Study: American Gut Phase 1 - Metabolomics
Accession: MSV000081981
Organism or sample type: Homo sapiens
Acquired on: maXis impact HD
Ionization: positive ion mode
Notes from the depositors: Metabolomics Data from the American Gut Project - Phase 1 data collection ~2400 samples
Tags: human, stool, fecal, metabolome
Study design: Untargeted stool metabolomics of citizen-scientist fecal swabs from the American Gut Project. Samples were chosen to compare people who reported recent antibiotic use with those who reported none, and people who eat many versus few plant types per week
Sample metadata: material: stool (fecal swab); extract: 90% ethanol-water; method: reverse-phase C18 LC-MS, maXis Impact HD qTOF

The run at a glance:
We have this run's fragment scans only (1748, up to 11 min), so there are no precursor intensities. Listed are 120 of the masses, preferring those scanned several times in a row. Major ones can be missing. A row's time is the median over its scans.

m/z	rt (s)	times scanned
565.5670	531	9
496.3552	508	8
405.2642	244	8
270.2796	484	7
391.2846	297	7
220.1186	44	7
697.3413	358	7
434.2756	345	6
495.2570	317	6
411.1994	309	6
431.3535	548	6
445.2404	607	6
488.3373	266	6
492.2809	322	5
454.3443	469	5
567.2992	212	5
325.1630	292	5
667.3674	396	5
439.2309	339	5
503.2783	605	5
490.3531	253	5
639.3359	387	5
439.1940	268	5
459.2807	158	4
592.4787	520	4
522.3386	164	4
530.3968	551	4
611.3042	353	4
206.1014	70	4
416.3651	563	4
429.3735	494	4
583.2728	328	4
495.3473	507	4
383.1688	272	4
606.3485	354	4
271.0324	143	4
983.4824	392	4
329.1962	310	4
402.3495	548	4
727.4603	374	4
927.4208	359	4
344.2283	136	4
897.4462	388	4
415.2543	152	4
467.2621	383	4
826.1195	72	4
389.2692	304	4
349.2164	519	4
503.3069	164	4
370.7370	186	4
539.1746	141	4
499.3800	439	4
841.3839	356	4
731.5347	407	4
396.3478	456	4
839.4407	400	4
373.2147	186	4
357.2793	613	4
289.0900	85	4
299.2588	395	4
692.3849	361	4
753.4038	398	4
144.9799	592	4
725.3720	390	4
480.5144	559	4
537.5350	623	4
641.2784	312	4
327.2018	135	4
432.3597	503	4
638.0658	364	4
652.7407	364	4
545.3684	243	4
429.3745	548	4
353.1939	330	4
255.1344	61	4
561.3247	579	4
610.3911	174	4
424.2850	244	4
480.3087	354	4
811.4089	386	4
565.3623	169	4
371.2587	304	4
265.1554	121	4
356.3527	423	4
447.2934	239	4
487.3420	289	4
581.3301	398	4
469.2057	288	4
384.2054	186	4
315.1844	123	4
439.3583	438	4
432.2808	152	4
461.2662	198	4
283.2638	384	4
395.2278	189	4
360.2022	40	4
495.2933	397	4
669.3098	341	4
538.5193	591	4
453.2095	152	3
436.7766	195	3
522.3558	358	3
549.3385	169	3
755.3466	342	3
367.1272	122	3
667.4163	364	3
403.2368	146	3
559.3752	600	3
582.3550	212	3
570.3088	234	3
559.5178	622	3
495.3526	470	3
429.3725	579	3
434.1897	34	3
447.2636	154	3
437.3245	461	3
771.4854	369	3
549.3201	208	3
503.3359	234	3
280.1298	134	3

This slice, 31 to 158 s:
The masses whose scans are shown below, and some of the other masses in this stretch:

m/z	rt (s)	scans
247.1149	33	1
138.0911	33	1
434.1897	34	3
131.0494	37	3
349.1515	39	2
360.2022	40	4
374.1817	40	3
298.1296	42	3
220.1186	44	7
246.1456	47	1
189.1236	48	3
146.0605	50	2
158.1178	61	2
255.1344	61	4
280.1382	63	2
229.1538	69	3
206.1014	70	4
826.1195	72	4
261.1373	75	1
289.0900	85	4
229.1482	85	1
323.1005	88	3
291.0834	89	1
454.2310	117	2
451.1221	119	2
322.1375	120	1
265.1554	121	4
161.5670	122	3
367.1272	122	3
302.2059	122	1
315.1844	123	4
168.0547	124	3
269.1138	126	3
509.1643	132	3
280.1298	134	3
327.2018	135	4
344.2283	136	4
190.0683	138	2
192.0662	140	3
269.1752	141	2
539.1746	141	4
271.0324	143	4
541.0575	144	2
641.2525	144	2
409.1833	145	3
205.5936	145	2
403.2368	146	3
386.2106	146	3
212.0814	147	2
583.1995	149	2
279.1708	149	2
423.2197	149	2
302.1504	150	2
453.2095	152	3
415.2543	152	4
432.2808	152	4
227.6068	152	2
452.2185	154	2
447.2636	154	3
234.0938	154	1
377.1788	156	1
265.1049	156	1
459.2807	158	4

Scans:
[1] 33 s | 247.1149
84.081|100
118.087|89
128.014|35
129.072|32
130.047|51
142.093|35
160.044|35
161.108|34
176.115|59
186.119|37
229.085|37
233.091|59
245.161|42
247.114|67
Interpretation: No annotation.

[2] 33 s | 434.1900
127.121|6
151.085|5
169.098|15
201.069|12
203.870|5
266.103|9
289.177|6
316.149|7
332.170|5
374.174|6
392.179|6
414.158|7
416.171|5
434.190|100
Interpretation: Tentatively Brexpiprazole, O=c1ccc2ccc(OCCCCN3CCN(c4cccc5sccc45)CC3)cc2[nH]1 (C25H27N3O2S, [M+H]+).

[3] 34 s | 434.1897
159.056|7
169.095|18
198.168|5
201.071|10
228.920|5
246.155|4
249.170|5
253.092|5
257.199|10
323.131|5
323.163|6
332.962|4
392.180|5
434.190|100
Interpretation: Losses from the precursor: C2H2O to 392.180.

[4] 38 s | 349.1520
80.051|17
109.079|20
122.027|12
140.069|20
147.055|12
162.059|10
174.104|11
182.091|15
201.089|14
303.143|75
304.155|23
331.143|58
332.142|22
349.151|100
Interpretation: Ion formula probably C16H21N4O5+. This scan alone may not settle the call.

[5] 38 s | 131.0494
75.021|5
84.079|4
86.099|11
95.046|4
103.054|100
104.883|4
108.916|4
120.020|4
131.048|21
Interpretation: The ion is C9H7O+. This scan alone may not settle the call.
Fragment ions: m/z 103.054 C8H7+ loss of CO
Candidates for C9H8O2 [M+H-H2O]+, with the chance of each: Cinnamic acid, O=C(O)C=Cc1ccccc1, p=0.26; not listed, p=0.74

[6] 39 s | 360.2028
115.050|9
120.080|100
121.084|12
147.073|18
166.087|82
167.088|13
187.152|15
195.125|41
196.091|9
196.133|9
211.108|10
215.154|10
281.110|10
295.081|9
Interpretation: By mass alone: 166.087 C9H12NO2+, 115.050 C4H7N2O2+.

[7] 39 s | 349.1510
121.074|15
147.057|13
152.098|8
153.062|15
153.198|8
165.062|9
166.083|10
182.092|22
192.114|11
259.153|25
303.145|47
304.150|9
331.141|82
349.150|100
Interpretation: Likely formula C16H20N4O5 ([M+H]+, ion C16H21N4O5+).
Fragment ions: m/z 166.083 C4H12N3O4+; m/z 182.092 C8H12N3O2+; m/z 192.114 C12H16O2+•; m/z 303.145 C15H19N4O3+ loss of CH2O2; m/z 331.141 C16H19N4O4+ loss of H2O; m/z 349.150 precursor

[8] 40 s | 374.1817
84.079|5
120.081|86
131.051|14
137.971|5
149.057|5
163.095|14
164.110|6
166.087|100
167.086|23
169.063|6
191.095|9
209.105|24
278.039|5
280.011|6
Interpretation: Ion formula probably C17H28NO8+. This scan alone may not settle the call.
Fragment ions: m/z 120.081 C8H10N+; m/z 166.087 C9H12NO2+; m/z 167.086 C13H11+; m/z 209.105 C11H15NO3+•

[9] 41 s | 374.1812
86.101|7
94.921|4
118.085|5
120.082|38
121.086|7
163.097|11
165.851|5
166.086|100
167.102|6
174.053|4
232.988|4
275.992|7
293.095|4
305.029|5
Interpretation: Ion formula probably C17H28NO8+. This scan alone may not settle the call.
Fragment ions: m/z 163.097 C7H15O4+; m/z 166.086 C9H12NO2+

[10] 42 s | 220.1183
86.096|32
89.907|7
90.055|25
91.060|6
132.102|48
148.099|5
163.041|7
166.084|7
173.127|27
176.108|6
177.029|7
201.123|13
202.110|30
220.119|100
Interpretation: Likely formula C9H17NO5 ([M+H]+, ion C9H18NO5+).

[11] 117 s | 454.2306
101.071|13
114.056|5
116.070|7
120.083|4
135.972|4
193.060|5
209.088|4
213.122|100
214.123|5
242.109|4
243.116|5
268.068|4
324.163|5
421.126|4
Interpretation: Ion formula probably C20H32N5O7+. This scan alone may not settle the call.
Fragment ions: m/z 101.071 C4H9N2O+; m/z 116.070 C5H10NO2+; m/z 193.060 C9H9N2O3+; m/z 213.122 C8H15N5O2+•; m/z 214.123 C14H16NO+; m/z 268.068 C9H10N5O5+
Candidates for C20H31N5O7 [M+H]+, with the chance of each: CC(=O)NC(C)C(=O)NC(CCC(N)=O)C(=O)N1CCCC1C(=O)N1CCCC1C(=O)O (in silico), p=0.12; not listed, p=0.88

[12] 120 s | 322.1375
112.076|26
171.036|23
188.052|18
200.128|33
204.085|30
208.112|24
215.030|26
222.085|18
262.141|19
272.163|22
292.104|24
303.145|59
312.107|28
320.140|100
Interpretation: By mass alone: 112.076 C6H10NO+.

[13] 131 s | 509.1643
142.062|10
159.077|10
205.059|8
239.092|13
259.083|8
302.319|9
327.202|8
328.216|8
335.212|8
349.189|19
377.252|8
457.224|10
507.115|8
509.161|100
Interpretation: By mass alone: 142.062 C5H8N3O2+.

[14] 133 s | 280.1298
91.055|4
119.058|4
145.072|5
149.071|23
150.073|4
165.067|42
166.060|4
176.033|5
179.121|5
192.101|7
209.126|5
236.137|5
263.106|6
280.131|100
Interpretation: [M+H]+ of C13H17N3O4; a weak lead is Gly-Gly-Phe, NCC(=O)NCC(=O)NC(Cc1ccccc1)C(=O)O or something close to it. Class: Carboxylic acids and derivatives. This scan alone may not settle the call.
Fragment ions: m/z 91.055 C7H7+; m/z 149.071 C8H9N2O+; m/z 165.067 C8H9N2O2+; m/z 280.131 precursor

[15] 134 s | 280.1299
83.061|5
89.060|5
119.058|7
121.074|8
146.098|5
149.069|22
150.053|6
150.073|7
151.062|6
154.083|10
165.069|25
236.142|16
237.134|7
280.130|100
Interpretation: The ion is C13H18N3O4+. This scan alone may not settle the call.

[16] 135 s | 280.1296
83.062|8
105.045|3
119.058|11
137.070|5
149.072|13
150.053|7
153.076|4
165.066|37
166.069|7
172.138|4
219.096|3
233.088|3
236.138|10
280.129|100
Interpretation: Ion formula probably C13H18N3O4+.
Fragment ions: m/z 105.045 C6H5N2+; m/z 137.070 C7H9N2O+; m/z 149.072 C8H9N2O+; m/z 165.066 C8H9N2O2+; m/z 280.129 precursor

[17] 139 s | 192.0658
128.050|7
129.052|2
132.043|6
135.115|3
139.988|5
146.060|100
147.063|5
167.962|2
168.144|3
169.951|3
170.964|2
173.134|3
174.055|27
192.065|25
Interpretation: Likely (2-oxo-2,3-dihydro-1H-indol-3-yl)acetic acid, O=C(O)CC1C(O)=Nc2ccccc21 (C10H9NO3, [M+H]+). Class: Indoles and derivatives. This scan alone may not settle the call.
Fragment ions: m/z 128.050 C9H6N+ loss of CH2O2 + H2O; m/z 146.060 C9H8NO+ loss of CH2O2; m/z 174.055 C10H8NO2+ loss of H2O; m/z 192.065 precursor
Candidates for C10H9NO3 [M+H]+, with the chance of each: (2-oxo-2,3-dihydro-1H-indol-3-yl)acetic acid, O=C(O)CC1C(O)=Nc2ccccc21, p=0.82; not listed, p=0.18

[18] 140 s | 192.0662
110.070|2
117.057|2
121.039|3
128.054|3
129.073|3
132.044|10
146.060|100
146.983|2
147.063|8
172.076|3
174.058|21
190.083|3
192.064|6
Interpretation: Tentatively (2-oxo-2,3-dihydro-1H-indol-3-yl)acetic acid, O=C(O)CC1C(O)=Nc2ccccc21 (C10H9NO3, [M+H]+). This scan alone may not settle the call.
Fragment ions: m/z 146.060 C9H8NO+ loss of CH2O2; m/z 192.064 precursor
Candidates for C10H9NO3 [M+H]+, with the chance of each: (2-oxo-2,3-dihydro-1H-indol-3-yl)acetic acid, O=C(O)CC1C(O)=Nc2ccccc21, p=0.61; not listed, p=0.39

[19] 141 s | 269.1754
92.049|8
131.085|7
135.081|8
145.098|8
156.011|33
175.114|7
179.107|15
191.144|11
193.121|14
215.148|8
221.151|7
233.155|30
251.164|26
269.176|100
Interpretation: The ion is C15H25O4+.

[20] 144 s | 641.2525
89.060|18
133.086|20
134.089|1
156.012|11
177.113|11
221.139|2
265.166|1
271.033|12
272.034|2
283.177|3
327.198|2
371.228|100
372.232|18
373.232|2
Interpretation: By mass alone: 133.086 C6H13O3+, 89.060 C4H9O2+.

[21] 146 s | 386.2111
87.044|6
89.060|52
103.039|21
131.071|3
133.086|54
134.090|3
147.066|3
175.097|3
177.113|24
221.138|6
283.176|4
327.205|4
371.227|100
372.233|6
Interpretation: Likely magnesium adduct ion: MgC13H34N2O9+.

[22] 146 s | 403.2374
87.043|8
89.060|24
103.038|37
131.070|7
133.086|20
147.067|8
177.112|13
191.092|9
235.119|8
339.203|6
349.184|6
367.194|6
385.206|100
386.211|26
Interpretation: Likely magnesium adduct ion: MgC14H36N4O6Na+.

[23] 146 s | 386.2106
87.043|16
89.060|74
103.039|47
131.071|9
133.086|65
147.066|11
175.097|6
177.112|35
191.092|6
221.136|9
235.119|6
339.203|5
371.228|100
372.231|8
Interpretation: Likely magnesium adduct ion: MgC13H34N2O9+.

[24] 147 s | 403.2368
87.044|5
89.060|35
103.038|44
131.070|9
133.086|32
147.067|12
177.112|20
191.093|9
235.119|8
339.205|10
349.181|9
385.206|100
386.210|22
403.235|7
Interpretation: Likely magnesium adduct ion: MgC14H36N4O6Na+.

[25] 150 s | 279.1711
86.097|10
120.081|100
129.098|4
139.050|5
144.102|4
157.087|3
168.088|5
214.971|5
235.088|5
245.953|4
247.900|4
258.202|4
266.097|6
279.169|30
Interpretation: Likely formula C15H22N2O3 ([M+H]+, ion C15H23N2O3+). This scan alone may not settle the call.
Fragment ions: m/z 86.097 C5H12N+; m/z 120.081 C8H10N+; m/z 139.050 C6H7N2O2+; m/z 279.169 precursor

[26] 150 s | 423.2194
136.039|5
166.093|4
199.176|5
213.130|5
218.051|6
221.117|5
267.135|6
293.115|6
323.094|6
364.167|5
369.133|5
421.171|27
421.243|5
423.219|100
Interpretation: Unknown.

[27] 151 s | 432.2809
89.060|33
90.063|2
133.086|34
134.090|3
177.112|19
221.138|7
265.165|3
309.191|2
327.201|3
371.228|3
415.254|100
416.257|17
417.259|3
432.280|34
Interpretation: Likely Nonaethylene glycol, OCCOCCOCCOCCOCCOCCOCCOCCOCCO (C18H38O10, [M+NH4]+). Class: Organooxygen compounds.
Fragment ions: m/z 89.060 C4H9O2+ (piece *CCOCCO); m/z 133.086 C6H13O3+ (piece *CCOCCOCCO); m/z 177.112 C8H17O4+ (piece *CCOCCOCCOCCO); m/z 221.138 C10H21O5+ (piece *CCOCCOCCOCCOCCO); m/z 415.254 C18H39O10+ loss of NH3; m/z 432.280 precursor
Candidates for C18H38O10 [M+NH4]+, with the chance of each: Nonaethylene glycol, OCCOCCOCCOCCOCCOCCOCCOCCOCCO, p=0.87; not listed, p=0.13

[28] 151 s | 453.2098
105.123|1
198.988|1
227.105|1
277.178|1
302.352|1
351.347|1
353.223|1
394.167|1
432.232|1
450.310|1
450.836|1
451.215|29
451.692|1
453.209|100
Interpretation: Comes out with scan 27, and together they fit one molecule, C18H38O10, as [M+NH4]+ there and [M+K]+ here. The ion is then C18H38KO10+.

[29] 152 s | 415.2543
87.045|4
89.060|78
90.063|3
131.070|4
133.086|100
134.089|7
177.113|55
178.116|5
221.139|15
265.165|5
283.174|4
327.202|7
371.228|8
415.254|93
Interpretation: Elutes with scan 27, and together they fit one molecule, C18H38O10, as [M+NH4]+ there and [M+H]+ here. Level 2: Nonaethylene glycol | C18H38O10 | [M+H]+ | OCCOCCOCCOCCOCCOCCOCCOCCOCCO. Belongs to Organooxygen compounds.
Fragment ions: m/z 87.045 C4H7O2+; m/z 89.060 C4H9O2+ (piece *CCOCCO); m/z 131.070 C6H11O3+; m/z 133.086 C6H13O3+ (piece *CCOCCOCCO); m/z 177.113 C8H17O4+ (piece *CCOCCOCCOCCO); m/z 221.139 C10H21O5+ (piece *CCOCCOCCOCCOCCO); m/z 265.165 C12H25O6+ (piece *CCOCCOCCOCCOCCOCCO); m/z 327.202 C14H31O8+ (piece *OCCOCCOCCOCCOCCOCCOCCO); m/z 371.228 C16H35O9+ loss of C2H4O; m/z 415.254 precursor

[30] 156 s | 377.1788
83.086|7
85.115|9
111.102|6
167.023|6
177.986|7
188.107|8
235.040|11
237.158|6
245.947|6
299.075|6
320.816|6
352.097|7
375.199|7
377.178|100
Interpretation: Ion formula probably C15H30NaO9+. This ion alone may not settle the call.

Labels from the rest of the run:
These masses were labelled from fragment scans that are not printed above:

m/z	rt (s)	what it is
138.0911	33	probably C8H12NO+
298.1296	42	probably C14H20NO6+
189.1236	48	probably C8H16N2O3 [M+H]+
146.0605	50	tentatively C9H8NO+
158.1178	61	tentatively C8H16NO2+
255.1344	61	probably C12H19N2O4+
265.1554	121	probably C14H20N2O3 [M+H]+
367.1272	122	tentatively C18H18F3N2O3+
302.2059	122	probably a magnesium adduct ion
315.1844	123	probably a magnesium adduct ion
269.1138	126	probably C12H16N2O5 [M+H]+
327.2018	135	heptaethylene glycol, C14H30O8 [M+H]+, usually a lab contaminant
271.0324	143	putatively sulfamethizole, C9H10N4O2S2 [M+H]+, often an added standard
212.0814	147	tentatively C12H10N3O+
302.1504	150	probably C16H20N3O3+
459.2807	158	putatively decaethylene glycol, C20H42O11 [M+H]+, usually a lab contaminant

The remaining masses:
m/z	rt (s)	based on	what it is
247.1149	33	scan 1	unassigned
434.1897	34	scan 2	tentatively Brexpiprazole, C25H27N3O2S [M+H]+
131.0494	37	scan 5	probably C9H7O+
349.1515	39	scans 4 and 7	probably C16H20N4O5 [M+H]+
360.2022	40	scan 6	unassigned
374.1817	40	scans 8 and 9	tentatively C17H28NO8+
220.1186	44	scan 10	probably C9H17NO5 [M+H]+
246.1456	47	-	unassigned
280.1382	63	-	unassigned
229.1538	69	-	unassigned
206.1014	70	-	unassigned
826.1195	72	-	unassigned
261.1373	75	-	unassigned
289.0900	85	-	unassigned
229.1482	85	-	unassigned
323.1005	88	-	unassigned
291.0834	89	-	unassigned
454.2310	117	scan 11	tentatively C20H32N5O7+
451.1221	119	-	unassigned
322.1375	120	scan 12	unassigned
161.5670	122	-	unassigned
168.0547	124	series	probably an ethoxylated polymer, in a series 44.026 Da apart in neutral mass
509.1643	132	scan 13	unassigned
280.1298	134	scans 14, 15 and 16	tentatively Gly-Gly-Phe or an isomer, C13H17N3O4 [M+H]+
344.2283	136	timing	probably [M+NH4]+ of the molecule that gives 327.2018 (heptaethylene glycol), usually a lab contaminant
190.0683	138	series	probably an ethoxylated polymer, in a series 44.026 Da apart in neutral mass
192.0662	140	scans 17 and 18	likely (2-oxo-2,3-dihydro-1H-indol-3-yl)acetic acid, C10H9NO3 [M+H]+
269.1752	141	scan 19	probably C15H25O4+
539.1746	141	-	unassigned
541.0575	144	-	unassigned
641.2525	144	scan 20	unassigned
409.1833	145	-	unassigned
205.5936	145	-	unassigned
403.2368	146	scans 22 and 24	probably a magnesium adduct ion
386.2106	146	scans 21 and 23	probably a magnesium adduct ion
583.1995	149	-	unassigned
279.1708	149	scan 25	probably C15H22N2O3 [M+H]+
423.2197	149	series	probably an ethoxylated polymer, in a series 44.026 Da apart in neutral mass
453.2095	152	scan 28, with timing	probably [M+K]+ of the molecule that gives 415.2543 (putatively Nonaethylene glycol), usually a lab contaminant
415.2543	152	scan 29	putatively Nonaethylene glycol, C18H38O10 [M+H]+, usually a lab contaminant
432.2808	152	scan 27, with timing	probably [M+NH4]+ of the molecule that gives 415.2543 (putatively Nonaethylene glycol), usually a lab contaminant
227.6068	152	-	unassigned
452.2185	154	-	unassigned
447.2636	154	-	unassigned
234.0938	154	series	probably an ethoxylated polymer, in a series 44.026 Da apart in neutral mass
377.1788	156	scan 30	tentatively C15H30NaO9+
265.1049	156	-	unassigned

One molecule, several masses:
- At 135 s, 2 masses probably come from one molecule, heptaethylene glycol (C14H30O8), usually a lab contaminant: 327.2018 [M+H]+ and 344.2283 [M+NH4]+.
- At 152 s, 3 masses probably come from one molecule, putatively Nonaethylene glycol (C18H38O10), usually a lab contaminant: 415.2543 [M+H]+, 432.2808 [M+NH4]+ and 453.2095 [M+K]+.